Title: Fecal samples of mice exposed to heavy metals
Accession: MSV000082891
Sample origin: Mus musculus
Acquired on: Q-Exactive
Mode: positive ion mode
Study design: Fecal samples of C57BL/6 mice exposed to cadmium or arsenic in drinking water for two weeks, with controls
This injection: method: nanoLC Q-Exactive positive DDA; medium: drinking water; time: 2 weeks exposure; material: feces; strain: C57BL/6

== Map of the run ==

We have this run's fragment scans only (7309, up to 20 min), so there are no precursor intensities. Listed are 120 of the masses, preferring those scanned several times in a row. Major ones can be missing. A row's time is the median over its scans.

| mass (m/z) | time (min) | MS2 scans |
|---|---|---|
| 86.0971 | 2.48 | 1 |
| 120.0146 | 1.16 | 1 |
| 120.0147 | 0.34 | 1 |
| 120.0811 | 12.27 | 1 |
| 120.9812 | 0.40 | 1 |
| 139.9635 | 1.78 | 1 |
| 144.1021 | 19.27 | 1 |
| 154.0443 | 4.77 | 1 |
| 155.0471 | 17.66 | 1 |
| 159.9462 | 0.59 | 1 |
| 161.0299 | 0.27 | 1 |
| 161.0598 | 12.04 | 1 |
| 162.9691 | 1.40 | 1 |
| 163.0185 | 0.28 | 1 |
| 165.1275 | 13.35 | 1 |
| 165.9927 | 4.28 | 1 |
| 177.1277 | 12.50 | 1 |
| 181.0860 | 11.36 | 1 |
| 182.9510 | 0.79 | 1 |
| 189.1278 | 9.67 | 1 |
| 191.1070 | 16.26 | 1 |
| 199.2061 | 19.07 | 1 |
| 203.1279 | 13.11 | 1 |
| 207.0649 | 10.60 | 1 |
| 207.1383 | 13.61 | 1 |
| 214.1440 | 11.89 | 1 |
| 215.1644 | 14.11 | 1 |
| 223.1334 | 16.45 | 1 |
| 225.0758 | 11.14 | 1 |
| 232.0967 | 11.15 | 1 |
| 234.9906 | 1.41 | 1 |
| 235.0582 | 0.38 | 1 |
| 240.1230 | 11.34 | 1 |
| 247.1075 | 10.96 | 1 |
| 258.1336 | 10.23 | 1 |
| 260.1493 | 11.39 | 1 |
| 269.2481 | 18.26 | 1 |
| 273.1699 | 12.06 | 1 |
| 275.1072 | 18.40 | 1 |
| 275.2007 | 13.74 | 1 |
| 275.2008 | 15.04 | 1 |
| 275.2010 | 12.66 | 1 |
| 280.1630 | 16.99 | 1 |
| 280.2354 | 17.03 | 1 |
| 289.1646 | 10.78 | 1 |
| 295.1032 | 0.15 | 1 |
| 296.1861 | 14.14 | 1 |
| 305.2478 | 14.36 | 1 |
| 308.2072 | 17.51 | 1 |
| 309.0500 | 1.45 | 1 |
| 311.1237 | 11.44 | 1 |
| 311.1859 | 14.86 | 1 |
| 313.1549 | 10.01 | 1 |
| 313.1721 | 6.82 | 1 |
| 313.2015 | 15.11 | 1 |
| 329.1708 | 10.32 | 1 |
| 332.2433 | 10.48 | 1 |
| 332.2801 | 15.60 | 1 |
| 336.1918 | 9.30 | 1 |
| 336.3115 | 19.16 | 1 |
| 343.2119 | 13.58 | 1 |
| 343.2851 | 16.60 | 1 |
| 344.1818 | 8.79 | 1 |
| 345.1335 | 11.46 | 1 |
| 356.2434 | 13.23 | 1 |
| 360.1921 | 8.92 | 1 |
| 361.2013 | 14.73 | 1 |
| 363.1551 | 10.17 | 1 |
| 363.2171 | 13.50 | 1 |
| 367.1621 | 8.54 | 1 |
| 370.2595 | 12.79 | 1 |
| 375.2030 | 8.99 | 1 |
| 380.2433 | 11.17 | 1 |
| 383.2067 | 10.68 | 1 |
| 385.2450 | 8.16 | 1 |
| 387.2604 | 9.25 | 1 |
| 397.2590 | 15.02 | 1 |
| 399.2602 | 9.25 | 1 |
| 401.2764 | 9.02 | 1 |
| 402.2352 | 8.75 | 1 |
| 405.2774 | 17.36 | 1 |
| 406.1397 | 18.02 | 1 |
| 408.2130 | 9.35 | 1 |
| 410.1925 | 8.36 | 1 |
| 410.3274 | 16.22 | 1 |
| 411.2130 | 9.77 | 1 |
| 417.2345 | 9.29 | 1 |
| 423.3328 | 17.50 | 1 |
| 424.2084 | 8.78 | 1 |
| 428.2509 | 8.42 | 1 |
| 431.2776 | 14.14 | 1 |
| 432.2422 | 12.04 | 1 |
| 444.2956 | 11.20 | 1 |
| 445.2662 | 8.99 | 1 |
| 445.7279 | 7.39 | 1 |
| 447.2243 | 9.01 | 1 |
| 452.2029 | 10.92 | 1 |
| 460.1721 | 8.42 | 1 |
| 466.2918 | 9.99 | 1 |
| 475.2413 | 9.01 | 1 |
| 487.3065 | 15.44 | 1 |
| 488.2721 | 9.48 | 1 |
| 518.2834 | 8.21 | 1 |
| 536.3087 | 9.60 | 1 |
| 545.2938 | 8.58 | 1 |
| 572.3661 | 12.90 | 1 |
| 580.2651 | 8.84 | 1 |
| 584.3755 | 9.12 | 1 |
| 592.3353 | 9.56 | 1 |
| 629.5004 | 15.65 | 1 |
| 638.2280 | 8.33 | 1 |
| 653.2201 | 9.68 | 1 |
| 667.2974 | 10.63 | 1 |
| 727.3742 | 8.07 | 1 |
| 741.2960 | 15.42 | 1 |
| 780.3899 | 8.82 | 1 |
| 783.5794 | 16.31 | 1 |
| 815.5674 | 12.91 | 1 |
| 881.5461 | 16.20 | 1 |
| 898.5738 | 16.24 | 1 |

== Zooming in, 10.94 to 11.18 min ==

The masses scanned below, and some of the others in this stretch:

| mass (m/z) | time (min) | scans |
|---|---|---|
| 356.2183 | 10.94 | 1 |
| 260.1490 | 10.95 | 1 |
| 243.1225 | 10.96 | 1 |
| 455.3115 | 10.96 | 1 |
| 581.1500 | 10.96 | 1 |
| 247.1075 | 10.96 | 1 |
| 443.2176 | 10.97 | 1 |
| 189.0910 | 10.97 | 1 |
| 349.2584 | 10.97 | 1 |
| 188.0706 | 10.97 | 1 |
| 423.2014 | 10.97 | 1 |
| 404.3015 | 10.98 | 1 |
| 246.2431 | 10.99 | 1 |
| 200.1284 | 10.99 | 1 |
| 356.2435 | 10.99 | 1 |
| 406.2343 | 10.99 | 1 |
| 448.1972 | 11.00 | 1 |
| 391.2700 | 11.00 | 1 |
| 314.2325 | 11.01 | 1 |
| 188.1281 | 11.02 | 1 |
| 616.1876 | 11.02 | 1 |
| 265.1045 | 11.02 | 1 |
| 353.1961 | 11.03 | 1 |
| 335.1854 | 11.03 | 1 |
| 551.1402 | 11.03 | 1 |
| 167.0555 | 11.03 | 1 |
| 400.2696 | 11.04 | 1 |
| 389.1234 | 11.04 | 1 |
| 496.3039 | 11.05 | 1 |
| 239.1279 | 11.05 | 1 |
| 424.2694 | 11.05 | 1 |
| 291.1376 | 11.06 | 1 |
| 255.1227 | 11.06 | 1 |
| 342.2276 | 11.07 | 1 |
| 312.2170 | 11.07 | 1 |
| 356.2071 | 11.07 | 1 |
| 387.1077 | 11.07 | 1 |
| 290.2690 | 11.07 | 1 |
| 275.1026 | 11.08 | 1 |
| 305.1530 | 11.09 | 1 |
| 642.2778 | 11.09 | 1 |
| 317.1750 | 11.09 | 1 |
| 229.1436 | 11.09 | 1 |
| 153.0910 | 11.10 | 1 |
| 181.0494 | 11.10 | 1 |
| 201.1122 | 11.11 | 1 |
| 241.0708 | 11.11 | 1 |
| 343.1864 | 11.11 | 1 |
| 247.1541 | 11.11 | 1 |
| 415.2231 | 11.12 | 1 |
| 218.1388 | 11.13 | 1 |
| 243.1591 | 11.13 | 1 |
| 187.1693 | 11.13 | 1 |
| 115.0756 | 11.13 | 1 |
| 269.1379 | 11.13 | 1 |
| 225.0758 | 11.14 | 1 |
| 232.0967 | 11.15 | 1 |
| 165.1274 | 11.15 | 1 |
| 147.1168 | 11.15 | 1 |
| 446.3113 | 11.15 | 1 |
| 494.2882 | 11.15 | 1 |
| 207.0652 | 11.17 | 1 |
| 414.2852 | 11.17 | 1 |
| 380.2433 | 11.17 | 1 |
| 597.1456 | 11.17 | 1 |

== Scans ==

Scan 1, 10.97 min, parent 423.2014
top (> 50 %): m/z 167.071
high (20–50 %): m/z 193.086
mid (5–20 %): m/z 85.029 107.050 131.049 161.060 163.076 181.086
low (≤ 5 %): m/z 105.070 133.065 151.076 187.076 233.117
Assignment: [M+H]+ of C22H30O8; best candidate, uncertain: 5,5'-Dimethoxysecoisolariciresinol, COc1cc(CC(CO)C(CO)Cc2cc(OC)c(O)c(OC)c2)cc(OC)c1O. Likely class: Dibenzylbutane lignans.
Peak formulas, by exact mass:
- 193.086 = C11H13O3+
- 181.086 = C10H13O3+
- 167.071 = C9H11O3+
- 163.076 = C10H11O2+
- 161.060 = C10H9O2+
- 131.049 = C9H7O+
- 107.050 = C7H7O+
- 85.029 = C4H5O2+
Ranked candidates for C22H30O8 [M+H]+:
- 5,5'-Dimethoxysecoisolariciresinol, COc1cc(CC(CO)C(CO)Cc2cc(OC)c(O)c(OC)c2)cc(OC)c1O 0.56
- COc1cc(CC(O)C(O)CC(O)CCc2cc(OC)c(O)c(OC)c2)ccc1O 0.04
- something else 0.40

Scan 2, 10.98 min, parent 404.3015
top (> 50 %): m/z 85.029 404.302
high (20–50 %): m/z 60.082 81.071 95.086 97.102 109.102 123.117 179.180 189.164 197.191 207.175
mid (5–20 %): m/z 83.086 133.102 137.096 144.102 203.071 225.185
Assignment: acylcarnitine; CAR 14:0;O2; C21H41NO6; [M+H]+. Only the carbons, unsaturation and extra oxygens of the chain are known.
Peak formulas, by exact mass:
- 404.302 = C21H42NO6+ precursor
- 225.185 = C14H25O2+ loss of C7H17NO4
- 207.175 = C14H23O+
- 197.191 = C13H25O+
- 189.164 = C14H21+
- 179.180 = C13H23+
- 144.102 = C7H14NO2+
- 137.096 = C9H13O+
- 133.102 = C10H13+
- 123.117 = C9H15+
- 109.102 = C8H13+
- 97.102 = C7H13+
- 95.086 = C7H11+
- 85.029 = C4H5O2+
- 83.086 = C6H11+
- 81.071 = C6H9+
- 60.082 = C3H10N+

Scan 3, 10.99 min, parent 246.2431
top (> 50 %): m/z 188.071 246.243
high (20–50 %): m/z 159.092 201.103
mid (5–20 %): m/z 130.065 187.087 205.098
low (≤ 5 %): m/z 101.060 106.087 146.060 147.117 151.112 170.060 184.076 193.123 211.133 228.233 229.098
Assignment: Tentative composition C14H32NO2+. The call may need more than this one scan. Much of the strong signal is not assigned to this ion.

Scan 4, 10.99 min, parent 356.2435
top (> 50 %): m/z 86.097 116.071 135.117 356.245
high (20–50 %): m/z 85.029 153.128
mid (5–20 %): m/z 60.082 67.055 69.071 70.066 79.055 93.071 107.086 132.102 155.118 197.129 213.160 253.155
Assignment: Likely formula C19H33NO5 ([M+H]+, ion C19H34NO5+).
Peak formulas, by exact mass:
- 356.245 = C19H34NO5+ precursor
- 153.128 = C10H17O+
- 135.117 = C10H15+
- 132.102 = C6H14NO2+
- 116.071 = C5H10NO2+
- 107.086 = C8H11+
- 93.071 = C7H9+
- 86.097 = C5H12N+
- 85.029 = C4H5O2+
- 79.055 = C6H7+
- 70.066 = C4H8N+
- 69.071 = C5H9+
- 67.055 = C5H7+
- 60.082 = C3H10N+

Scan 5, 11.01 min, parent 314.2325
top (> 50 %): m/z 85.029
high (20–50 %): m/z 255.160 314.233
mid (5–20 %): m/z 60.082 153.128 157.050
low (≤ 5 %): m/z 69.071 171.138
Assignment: CAR 10:1, C17H32NO4, [M]+ (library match).
Peak formulas, by exact mass:
- 314.233 = C17H32NO4+ precursor
- 255.160 = C14H23O4+ loss of C3H9N
- 153.128 = C10H17O+ loss of C7H15NO3
- 85.029 = C4H5O2+
- 60.082 = C3H10N+

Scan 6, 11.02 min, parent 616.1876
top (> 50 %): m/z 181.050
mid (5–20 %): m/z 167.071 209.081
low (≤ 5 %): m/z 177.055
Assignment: Likely formula C26H30O16 ([M+NH4]+, ion C26H34NO16+).
Peak formulas, by exact mass:
- 209.081 = C11H13O4+
- 181.050 = C9H9O4+
- 167.071 = C9H11O3+

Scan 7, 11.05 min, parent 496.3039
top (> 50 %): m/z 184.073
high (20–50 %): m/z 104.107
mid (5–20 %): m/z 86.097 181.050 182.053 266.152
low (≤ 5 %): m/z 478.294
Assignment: [M+H]+ of PC 15:0, C23H46NO8P.
Peak formulas, by exact mass:
- 266.152 = C11H25NO4P+
- 184.073 = C5H15NO4P+
- 181.050 = C9H9O4+
- 104.107 = C5H14NO+
- 86.097 = C5H12N+

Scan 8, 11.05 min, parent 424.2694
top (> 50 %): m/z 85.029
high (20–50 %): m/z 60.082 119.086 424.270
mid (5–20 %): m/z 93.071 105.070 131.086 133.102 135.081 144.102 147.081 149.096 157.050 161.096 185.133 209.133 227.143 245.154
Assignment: Fragments are those of a acylcarnitine. Mass fits CAR 16:4;O2, C23H37NO6, as [M+H]+.
Peak formulas, by exact mass:
- 424.270 = C23H38NO6+ precursor
- 245.154 = C16H21O2+ loss of C7H17NO4
- 227.143 = C16H19O+
- 209.133 = C16H17+
- 185.133 = C14H17+
- 161.096 = C11H13O+
- 157.050 = C7H9O4+
- 149.096 = C10H13O+
- 147.081 = C10H11O+
- 144.102 = C7H14NO2+
- 135.081 = C9H11O+
- 133.102 = C10H13+
- 131.086 = C10H11+
- 119.086 = C9H11+
- 105.070 = C8H9+
- 93.071 = C7H9+
- 85.029 = C4H5O2+
- 60.082 = C3H10N+

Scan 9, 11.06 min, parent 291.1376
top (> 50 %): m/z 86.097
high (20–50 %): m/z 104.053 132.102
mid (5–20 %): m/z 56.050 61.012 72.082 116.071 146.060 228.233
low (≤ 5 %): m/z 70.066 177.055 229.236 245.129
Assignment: Likely formula C12H22N2O4S ([M+H]+, ion C12H23N2O4S+). Likely class: Carboxylic acids and derivatives.
Peak formulas, by exact mass:
- 146.060 = C9H8NO+
- 132.102 = C6H14NO2+ loss of C6H9NO2S
- 116.071 = C5H10NO2+ loss of C7H13NO2S
- 104.053 = C4H10NS+ loss of C8H13NO4
- 86.097 = C5H12N+
- 72.082 = C4H10N+
- 61.012 = C2H5S+
- 56.050 = C3H6N+

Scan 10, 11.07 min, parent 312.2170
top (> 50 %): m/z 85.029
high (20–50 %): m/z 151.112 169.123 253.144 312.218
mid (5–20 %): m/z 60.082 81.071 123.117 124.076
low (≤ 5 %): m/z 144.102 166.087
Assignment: Level 3: CAR 10:2 | C17H29NO4 | [M+H]+.
Peak formulas, by exact mass:
- 312.218 = C17H30NO4+ precursor
- 253.144 = C14H21O4+ loss of C3H9N
- 169.123 = C10H17O2+ loss of C7H13NO2
- 166.087 = C9H12NO2+ loss of C8H18O2
- 151.112 = C10H15O+ loss of C7H15NO3
- 124.076 = C7H10NO+ loss of C10H20O3
- 123.117 = C9H15+ loss of C8H15NO4
- 85.029 = C4H5O2+
- 81.071 = C6H9+
- 60.082 = C3H10N+

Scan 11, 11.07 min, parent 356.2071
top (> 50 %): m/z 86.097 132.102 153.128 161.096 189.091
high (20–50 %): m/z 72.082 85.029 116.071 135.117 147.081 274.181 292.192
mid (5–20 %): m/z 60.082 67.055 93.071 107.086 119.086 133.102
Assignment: Ion formula C18H30NO6+; adduct and structure open. Likely class: Carboxylic acids and derivatives.
Peak formulas, by exact mass:
- 292.192 = C17H26NO3+ loss of CH2O2 + H2O
- 274.181 = C17H24NO2+
- 189.091 = C12H13O2+
- 161.096 = C11H13O+ loss of C7H17NO5
- 153.128 = C10H17O+
- 147.081 = C10H11O+
- 135.117 = C10H15+
- 133.102 = C10H13+
- 132.102 = C6H14NO2+
- 119.086 = C9H11+
- 116.071 = C5H10NO2+
- 107.086 = C8H11+
- 93.071 = C7H9+
- 86.097 = C5H12N+
- 85.029 = C4H5O2+
- 72.082 = C4H10N+
- 67.055 = C5H7+
- 60.082 = C3H10N+

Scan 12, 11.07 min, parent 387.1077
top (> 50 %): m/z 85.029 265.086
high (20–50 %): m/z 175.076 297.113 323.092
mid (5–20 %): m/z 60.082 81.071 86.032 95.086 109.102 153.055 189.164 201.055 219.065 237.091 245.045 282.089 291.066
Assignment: Tentative composition C20H19O8+.
Peak formulas, by exact mass:
- 323.092 = C19H15O5+ loss of CH2O2 + H2O
- 297.113 = C18H17O4+ loss of C2H2O4
- 291.066 = C18H11O4+
- 265.086 = C17H13O3+ loss of C3H6O5
- 245.045 = C13H9O5+ loss of C7H10O3
- 237.091 = C16H13O2+ loss of C4H6O6
- 219.065 = C12H11O4+ loss of C8H8O4
- 201.055 = C12H9O3+ loss of C8H10O5
- 175.076 = C11H11O2+
- 153.055 = C8H9O3+
- 109.102 = C8H13+
- 95.086 = C7H11+
- 85.029 = C4H5O2+
- 81.071 = C6H9+

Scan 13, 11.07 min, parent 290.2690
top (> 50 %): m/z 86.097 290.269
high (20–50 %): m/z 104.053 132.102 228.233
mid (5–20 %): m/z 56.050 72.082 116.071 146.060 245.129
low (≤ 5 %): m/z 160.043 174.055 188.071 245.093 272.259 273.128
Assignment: Likely formula C16H35NO3 ([M+H]+, ion C16H36NO3+).
Peak formulas, by exact mass:
- 290.269 = C16H36NO3+ precursor
- 228.233 = C14H30NO+ loss of C2H6O2
- 132.102 = C6H14NO2+ loss of C10H22O
- 116.071 = C5H10NO2+
- 86.097 = C5H12N+
- 72.082 = C4H10N+
- 56.050 = C3H6N+

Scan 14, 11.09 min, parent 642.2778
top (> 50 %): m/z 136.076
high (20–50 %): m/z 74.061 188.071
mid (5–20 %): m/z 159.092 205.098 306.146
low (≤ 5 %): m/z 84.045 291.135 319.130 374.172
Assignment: Likely formula C31H39N5O10 ([M+H]+, ion C31H40N5O10+). Likely class: Carboxylic acids and derivatives.
Peak formulas, by exact mass:
- 306.146 = C15H20N3O4+
- 205.098 = C11H13N2O2+
- 188.071 = C11H10NO2+
- 159.092 = C10H11N2+
- 136.076 = C8H10NO+
- 74.061 = C3H8NO+
Ranked candidates for C31H39N5O10 [M+H]+:
- CC(O)C(=O)NC(C(=O)NC(Cc1ccc(O)cc1)C(=O)NC(C(=O)NC(Cc1c[nH]c2ccccc12)C(=O)O)C(C)O)C(C)O (in silico) 0.21
- something else 0.79

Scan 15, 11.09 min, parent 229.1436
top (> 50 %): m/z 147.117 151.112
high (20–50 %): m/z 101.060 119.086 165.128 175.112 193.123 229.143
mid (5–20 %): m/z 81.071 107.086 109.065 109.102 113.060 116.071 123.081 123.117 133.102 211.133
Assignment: Likely formula C12H20O4 ([M+H]+, ion C12H21O4+).
Peak formulas, by exact mass:
- 229.143 = C12H21O4+ precursor
- 211.133 = C12H19O3+ loss of H2O
- 193.123 = C12H17O2+ loss of 2 H2O
- 175.112 = C12H15O+ loss of 3 H2O
- 165.128 = C11H17O+ loss of CH2O2 + H2O
- 151.112 = C10H15O+ loss of C2H6O3
- 147.117 = C11H15+
- 133.102 = C10H13+
- 123.117 = C9H15+ loss of C3H6O4
- 123.081 = C8H11O+ loss of C4H10O3
- 119.086 = C9H11+
- 113.060 = C6H9O2+ loss of C6H12O2
- 109.102 = C8H13+ loss of C4H8O4
- 109.065 = C7H9O+ loss of C5H12O3
- 107.086 = C8H11+ loss of C4H10O4
- 101.060 = C5H9O2+ loss of C7H12O2
- 81.071 = C6H9+ loss of C6H12O4

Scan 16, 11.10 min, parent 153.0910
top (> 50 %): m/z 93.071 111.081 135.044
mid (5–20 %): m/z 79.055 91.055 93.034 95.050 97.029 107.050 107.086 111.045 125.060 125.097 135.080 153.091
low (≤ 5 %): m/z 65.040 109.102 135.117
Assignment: Ion formula C9H13O2+; adduct and structure open.
Peak formulas, by exact mass:
- 153.091 = C9H13O2+ precursor
- 125.097 = C8H13O+ loss of CO
- 125.060 = C7H9O2+ loss of C2H4
- 111.081 = C7H11O+ loss of C2H2O
- 111.045 = C6H7O2+ loss of C3H6
- 109.102 = C8H13+ loss of CO2
- 107.086 = C8H11+ loss of CH2O2
- 107.050 = C7H7O+ loss of C2H6O
- 97.029 = C5H5O2+ loss of C4H8
- 95.050 = C6H7O+ loss of C3H6O
- 93.071 = C7H9+ loss of C2H4O2
- 93.034 = C6H5O+ loss of C3H8O
- 91.055 = C7H7+ loss of C2H6O2
- 79.055 = C6H7+ loss of C3H6O2

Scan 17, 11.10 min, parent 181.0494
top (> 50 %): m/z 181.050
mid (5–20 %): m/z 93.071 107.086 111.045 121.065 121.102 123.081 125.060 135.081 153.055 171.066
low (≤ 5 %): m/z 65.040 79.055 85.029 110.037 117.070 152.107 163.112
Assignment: Ion formula C9H9O4+; adduct and structure open.
Peak formulas, by exact mass:
- 181.050 = C9H9O4+ precursor
- 153.055 = C8H9O3+ loss of CO
- 125.060 = C7H9O2+ loss of C2O2
- 111.045 = C6H7O2+ loss of C3H2O2
- 110.037 = C6H6O2+•
- 93.071 = C7H9+ loss of C2O4
- 85.029 = C4H5O2+ loss of C5H4O2
- 79.055 = C6H7+ loss of C3H2O4
- 65.040 = C5H5+ loss of C4H4O4
Ranked candidates for C9H10O5 [M+H-H2O]+:
- Syringic acid, COc1cc(C(=O)O)cc(OC)c1O 0.35
- 3-Hydroxy-4,5-dimethoxybenzoic acid, COc1cc(C(=O)O)cc(O)c1OC 0.04
- something else 0.61

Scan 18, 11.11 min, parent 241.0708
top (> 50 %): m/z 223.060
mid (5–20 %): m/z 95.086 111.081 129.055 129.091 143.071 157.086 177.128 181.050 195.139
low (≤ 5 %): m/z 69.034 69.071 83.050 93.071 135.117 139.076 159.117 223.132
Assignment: Likely formula C11H12O6 ([M+H]+, ion C11H13O6+).
Peak formulas, by exact mass:
- 223.060 = C11H11O5+ loss of H2O
- 181.050 = C9H9O4+ loss of C2H4O2
- 157.086 = C8H13O3+ loss of C3O3
- 143.071 = C7H11O3+ loss of C4H2O3
- 139.076 = C8H11O2+ loss of C3H2O4
- 129.055 = C6H9O3+ loss of C5H4O3
- 111.081 = C7H11O+ loss of C4H2O5
- 95.086 = C7H11+ loss of C4H2O6
- 93.071 = C7H9+ loss of C4H4O6
- 83.050 = C5H7O+ loss of C6H6O5
- 69.071 = C5H9+ loss of C6H4O6
- 69.034 = C4H5O+ loss of C7H8O5

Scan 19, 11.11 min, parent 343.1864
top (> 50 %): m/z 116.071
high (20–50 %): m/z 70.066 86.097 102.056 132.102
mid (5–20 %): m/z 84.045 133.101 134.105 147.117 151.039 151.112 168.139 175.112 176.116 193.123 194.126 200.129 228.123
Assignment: Likely formula C16H26N2O6 ([M+H]+, ion C16H27N2O6+). Likely class: Carboxylic acids and derivatives.
Peak formulas, by exact mass:
- 228.123 = C11H18NO4+ loss of C5H9NO2
- 200.129 = C10H18NO3+ loss of C6H9NO3
- 193.123 = C12H17O2+ loss of C4H10N2O4
- 175.112 = C12H15O+ loss of C4H12N2O5
- 168.139 = C10H18NO+ loss of C6H9NO5
- 151.112 = C10H15O+ loss of C6H12N2O5
- 151.039 = C8H7O3+ loss of C8H20N2O3
- 147.117 = C11H15+ loss of C5H12N2O6
- 133.101 = C10H13+
- 132.102 = C6H14NO2+
- 116.071 = C5H10NO2+
- 102.056 = C4H8NO2+
- 86.097 = C5H12N+
- 84.045 = C4H6NO+
- 70.066 = C4H8N+

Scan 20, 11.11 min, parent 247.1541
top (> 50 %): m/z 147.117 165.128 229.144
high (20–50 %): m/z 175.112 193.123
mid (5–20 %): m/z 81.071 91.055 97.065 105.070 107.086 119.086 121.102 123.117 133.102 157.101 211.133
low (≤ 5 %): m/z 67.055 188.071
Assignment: Likely formula C12H22O5 ([M+H]+, ion C12H23O5+).
Peak formulas, by exact mass:
- 229.144 = C12H21O4+ loss of H2O
- 211.133 = C12H19O3+ loss of 2 H2O
- 193.123 = C12H17O2+ loss of 3 H2O
- 175.112 = C12H15O+
- 165.128 = C11H17O+
- 157.101 = C12H13+
- 147.117 = C11H15+
- 133.102 = C10H13+
- 123.117 = C9H15+ loss of C3H8O5
- 121.102 = C9H13+
- 119.086 = C9H11+
- 107.086 = C8H11+
- 105.070 = C8H9+
- 97.065 = C6H9O+ loss of C6H14O4
- 91.055 = C7H7+
- 81.071 = C6H9+ loss of C6H14O5
- 67.055 = C5H7+ loss of C7H16O5
Ranked candidates for C12H22O5 [M+H]+:
- 3-hydroxydodecanedioic acid, O=C(O)CCCCCCCCC(O)CC(=O)O 0.43
- 6-hydroxydodecanedioic acid, O=C(O)CCCCCC(O)CCCCC(=O)O 0.08
- 5-hydroxydodecanedioic acid, O=C(O)CCCCCCC(O)CCCC(=O)O 0.05
- something else 0.44

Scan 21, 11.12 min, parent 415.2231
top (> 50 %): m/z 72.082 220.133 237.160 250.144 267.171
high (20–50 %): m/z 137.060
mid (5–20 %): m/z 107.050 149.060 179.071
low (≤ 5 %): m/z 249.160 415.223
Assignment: Likely formula C23H30N2O5 ([M+H]+, ion C23H31N2O5+). Likely class: Phenols.
Peak formulas, by exact mass:
- 415.223 = C23H31N2O5+ precursor
- 267.171 = C14H23N2O3+ loss of C9H8O2
- 250.144 = C14H20NO3+ loss of C9H11NO2
- 237.160 = C13H21N2O2+ loss of C10H10O3
- 220.133 = C13H18NO2+ loss of C10H13NO3
- 179.071 = C10H11O3+
- 149.060 = C9H9O2+
- 137.060 = C8H9O2+
- 107.050 = C7H7O+
- 72.082 = C4H10N+
Ranked candidates for C23H30N2O5 [M+H]+:
- COc1cc(CCC(=O)NCCCCNC(=O)CCc2ccc(O)cc2)ccc1O (in silico) 0.20
- something else 0.80

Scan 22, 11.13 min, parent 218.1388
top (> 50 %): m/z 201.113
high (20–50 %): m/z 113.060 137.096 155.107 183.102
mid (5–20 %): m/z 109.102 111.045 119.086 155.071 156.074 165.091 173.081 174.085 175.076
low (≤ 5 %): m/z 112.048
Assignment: Ion formula C10H20NO4+; adduct and structure open.
Peak formulas, by exact mass:
- 201.113 = C10H17O4+ loss of NH3
- 183.102 = C10H15O3+ loss of H2O + NH3
- 173.081 = C8H13O4+ loss of C2H7N
- 165.091 = C10H13O2+ loss of 2 H2O + NH3
- 155.107 = C9H15O2+ loss of CH5NO2
- 155.071 = C8H11O3+
- 137.096 = C9H13O+
- 119.086 = C9H11+
- 113.060 = C6H9O2+ loss of C4H11NO2
- 111.045 = C6H7O2+
- 109.102 = C8H13+ loss of C2H7NO4

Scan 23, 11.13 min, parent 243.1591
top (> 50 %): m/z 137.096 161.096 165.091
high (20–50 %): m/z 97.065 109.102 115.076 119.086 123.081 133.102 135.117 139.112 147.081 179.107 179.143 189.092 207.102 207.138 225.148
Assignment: Likely formula C13H22O4 ([M+H]+, ion C13H23O4+).
Peak formulas, by exact mass:
- 225.148 = C13H21O3+ loss of H2O
- 207.138 = C13H19O2+ loss of 2 H2O
- 179.143 = C12H19O+ loss of CH2O2 + H2O
- 179.107 = C11H15O2+
- 165.091 = C10H13O2+
- 161.096 = C11H13O+
- 147.081 = C10H11O+
- 139.112 = C9H15O+ loss of C4H8O3
- 137.096 = C9H13O+ loss of C4H10O3
- 135.117 = C10H15+ loss of C3H8O4
- 133.102 = C10H13+
- 123.081 = C8H11O+ loss of C5H12O3
- 119.086 = C9H11+
- 115.076 = C6H11O2+ loss of C7H12O2
- 109.102 = C8H13+ loss of C5H10O4
- 97.065 = C6H9O+ loss of C7H14O3

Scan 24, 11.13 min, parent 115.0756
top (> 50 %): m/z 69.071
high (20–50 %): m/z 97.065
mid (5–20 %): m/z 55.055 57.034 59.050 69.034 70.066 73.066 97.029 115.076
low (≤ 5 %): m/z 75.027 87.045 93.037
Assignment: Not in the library, but it fragments like Mevalolactone (CC1(O)CCOC(=O)C1) offset by -15.9949 = -O. Formula C6H10O2, [M+H]+. Likely change: one oxygen fewer (a deoxy form). The link is tentative.
Peak formulas, by exact mass:
- 115.076 = C6H11O2+ precursor
- 97.065 = C6H9O+ loss of H2O
- 87.045 = C4H7O2+ loss of C2H4
- 73.066 = C4H9O+ loss of C2H2O
- 69.071 = C5H9+ loss of CH2O2
- 69.034 = C4H5O+ loss of C2H6O
- 59.050 = C3H7O+ loss of C3H4O
- 55.055 = C4H7+ loss of C2H4O2

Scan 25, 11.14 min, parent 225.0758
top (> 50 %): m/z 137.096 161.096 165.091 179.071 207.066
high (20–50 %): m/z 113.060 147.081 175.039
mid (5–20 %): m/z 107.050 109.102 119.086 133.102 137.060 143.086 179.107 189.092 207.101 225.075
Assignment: Ion formula C11H13O5+; adduct and structure open.
Peak formulas, by exact mass:
- 225.075 = C11H13O5+ precursor
- 207.066 = C11H11O4+ loss of H2O
- 179.071 = C10H11O3+ loss of CH2O2
- 175.039 = C10H7O3+
- 147.081 = C10H11O+ loss of CH2O4
- 137.096 = C9H13O+ loss of C2O4
- 137.060 = C8H9O2+ loss of C3H4O3
- 119.086 = C9H11+ loss of C2H2O5
- 113.060 = C6H9O2+ loss of C5H4O3
- 109.102 = C8H13+ loss of C3O5
- 107.050 = C7H7O+ loss of C4H6O4

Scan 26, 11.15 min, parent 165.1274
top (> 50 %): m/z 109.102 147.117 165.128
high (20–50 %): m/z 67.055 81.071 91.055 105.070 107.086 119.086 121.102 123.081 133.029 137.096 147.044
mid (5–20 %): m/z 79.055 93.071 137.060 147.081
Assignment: The ion is best explained as C11H17O+.
Peak formulas, by exact mass:
- 165.128 = C11H17O+ precursor
- 147.117 = C11H15+ loss of H2O
- 137.096 = C9H13O+ loss of C2H4
- 123.081 = C8H11O+ loss of C3H6
- 121.102 = C9H13+ loss of C2H4O
- 119.086 = C9H11+ loss of C2H6O
- 109.102 = C8H13+ loss of C3H4O
- 107.086 = C8H11+ loss of C3H6O
- 105.070 = C8H9+ loss of C3H8O
- 93.071 = C7H9+ loss of C4H8O
- 91.055 = C7H7+ loss of C4H10O
- 81.071 = C6H9+ loss of C5H8O
- 79.055 = C6H7+ loss of C5H10O
- 67.055 = C5H7+ loss of C6H10O

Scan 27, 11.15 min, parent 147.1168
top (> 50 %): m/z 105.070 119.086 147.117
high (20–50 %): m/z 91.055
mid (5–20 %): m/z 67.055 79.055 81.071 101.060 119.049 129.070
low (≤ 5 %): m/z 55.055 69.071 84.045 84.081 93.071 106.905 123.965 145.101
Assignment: Ion formula C11H15+; adduct and structure open.
Peak formulas, by exact mass:
- 147.117 = C11H15+ precursor
- 119.086 = C9H11+ loss of C2H4
- 105.070 = C8H9+ loss of C3H6
- 93.071 = C7H9+ loss of C4H6
- 91.055 = C7H7+ loss of C4H8
- 81.071 = C6H9+ loss of C5H6
- 79.055 = C6H7+ loss of C5H8
- 69.071 = C5H9+ loss of C6H6
- 67.055 = C5H7+ loss of C6H8
- 55.055 = C4H7+ loss of C7H8

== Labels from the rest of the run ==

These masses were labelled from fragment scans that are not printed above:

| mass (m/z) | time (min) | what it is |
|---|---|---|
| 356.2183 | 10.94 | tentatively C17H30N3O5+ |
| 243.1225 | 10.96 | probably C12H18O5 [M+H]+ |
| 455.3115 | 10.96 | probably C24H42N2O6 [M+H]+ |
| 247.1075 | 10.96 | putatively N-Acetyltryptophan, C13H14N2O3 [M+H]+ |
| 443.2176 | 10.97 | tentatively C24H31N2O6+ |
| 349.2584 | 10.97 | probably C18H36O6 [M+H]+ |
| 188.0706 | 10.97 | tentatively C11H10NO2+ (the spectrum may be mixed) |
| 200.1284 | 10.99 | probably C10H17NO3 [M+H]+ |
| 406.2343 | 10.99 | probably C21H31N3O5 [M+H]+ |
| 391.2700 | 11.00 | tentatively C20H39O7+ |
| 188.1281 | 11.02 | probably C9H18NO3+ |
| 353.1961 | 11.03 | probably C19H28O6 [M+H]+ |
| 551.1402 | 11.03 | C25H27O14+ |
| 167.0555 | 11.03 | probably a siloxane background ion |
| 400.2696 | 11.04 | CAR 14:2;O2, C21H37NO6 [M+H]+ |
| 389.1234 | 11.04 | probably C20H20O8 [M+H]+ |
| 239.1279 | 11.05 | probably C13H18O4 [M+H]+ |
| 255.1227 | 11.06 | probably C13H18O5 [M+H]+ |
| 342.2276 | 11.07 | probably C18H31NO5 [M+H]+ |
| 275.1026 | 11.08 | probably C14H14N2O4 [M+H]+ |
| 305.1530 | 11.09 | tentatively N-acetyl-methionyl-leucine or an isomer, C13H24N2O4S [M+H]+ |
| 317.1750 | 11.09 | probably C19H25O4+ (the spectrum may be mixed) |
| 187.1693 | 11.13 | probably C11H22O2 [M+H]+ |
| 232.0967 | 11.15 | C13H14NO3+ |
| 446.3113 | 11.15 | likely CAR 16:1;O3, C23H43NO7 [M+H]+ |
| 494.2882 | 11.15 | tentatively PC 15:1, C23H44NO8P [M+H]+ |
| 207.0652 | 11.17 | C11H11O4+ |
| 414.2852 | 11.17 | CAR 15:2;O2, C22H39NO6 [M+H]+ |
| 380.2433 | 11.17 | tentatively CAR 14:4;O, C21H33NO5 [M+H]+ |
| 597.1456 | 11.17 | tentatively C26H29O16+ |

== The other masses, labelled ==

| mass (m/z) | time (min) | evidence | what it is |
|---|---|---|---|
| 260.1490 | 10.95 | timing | probably [M+NH4]+ of the molecule that gives 243.1225 (C12H18O5) |
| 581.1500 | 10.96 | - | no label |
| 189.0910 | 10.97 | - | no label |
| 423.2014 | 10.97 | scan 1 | tentatively 5,5'-Dimethoxysecoisolariciresinol, C22H30O8 [M+H]+ |
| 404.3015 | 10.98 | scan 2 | CAR 14:0;O2, C21H41NO6 [M+H]+ |
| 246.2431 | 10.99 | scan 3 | tentatively C14H32NO2+ (the spectrum may be mixed) |
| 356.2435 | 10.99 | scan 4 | probably C19H33NO5 [M+H]+ |
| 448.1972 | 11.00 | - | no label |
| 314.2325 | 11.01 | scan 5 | putatively CAR 10:1, C17H32NO4 [M]+ |
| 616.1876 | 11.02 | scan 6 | probably C26H30O16 [M+NH4]+ |
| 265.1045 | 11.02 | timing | probably [M+Na]+ of the molecule that gives 243.1225 (C12H18O5) |
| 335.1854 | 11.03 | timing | probably [M+H-H2O]+ of the molecule that gives 353.1961 (C19H28O6) |
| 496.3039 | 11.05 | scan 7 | PC 15:0, C23H46NO8P [M+H]+ |
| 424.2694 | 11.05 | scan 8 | CAR 16:4;O2, C23H37NO6 [M+H]+ |
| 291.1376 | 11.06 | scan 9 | probably C12H22N2O4S [M+H]+ |
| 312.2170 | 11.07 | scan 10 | CAR 10:2, C17H29NO4 [M+H]+ |
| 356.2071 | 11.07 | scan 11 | C18H30NO6+ |
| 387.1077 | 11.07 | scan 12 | tentatively C20H19O8+ |
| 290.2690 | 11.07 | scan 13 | probably C16H35NO3 [M+H]+ |
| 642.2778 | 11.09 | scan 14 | probably C31H39N5O10 [M+H]+ |
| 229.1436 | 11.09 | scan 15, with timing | probably [M+H-H2O]+ of the molecule that gives 247.1541 (C12H22O5) |
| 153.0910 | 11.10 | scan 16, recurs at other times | C9H13O2+ (perhaps background, or a peak's tail) |
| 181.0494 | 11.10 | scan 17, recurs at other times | C9H9O4+ (perhaps background, or a peak's tail) |
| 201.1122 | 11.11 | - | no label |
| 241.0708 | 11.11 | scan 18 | probably C11H12O6 [M+H]+ |
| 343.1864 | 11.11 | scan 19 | probably C16H26N2O6 [M+H]+ |
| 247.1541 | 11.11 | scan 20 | probably C12H22O5 [M+H]+ |
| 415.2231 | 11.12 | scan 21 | probably C23H30N2O5 [M+H]+ |
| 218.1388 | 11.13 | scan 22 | C10H20NO4+ |
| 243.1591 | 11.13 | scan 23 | probably C13H22O4 [M+H]+ |
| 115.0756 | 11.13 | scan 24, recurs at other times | probably C6H10O2 [M+H]+ (perhaps background, or a peak's tail) |
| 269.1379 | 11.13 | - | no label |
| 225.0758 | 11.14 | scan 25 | C11H13O5+ |
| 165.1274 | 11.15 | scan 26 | C11H17O+ |
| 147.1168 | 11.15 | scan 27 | C11H15+ |

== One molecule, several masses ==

- At 10.96 min, 3 masses probably come from one molecule, C12H18O5: 243.1225 [M+H]+, 265.1045 [M+Na]+ and 260.1490 [M+NH4]+.
- At 11.03 min, 2 masses probably come from one molecule, C19H28O6: 353.1961 [M+H]+ and 335.1854 [M+H-H2O]+.
- At 11.11 min, 2 masses probably come from one molecule, C12H22O5: 247.1541 [M+H]+ and 229.1436 [M+H-H2O]+.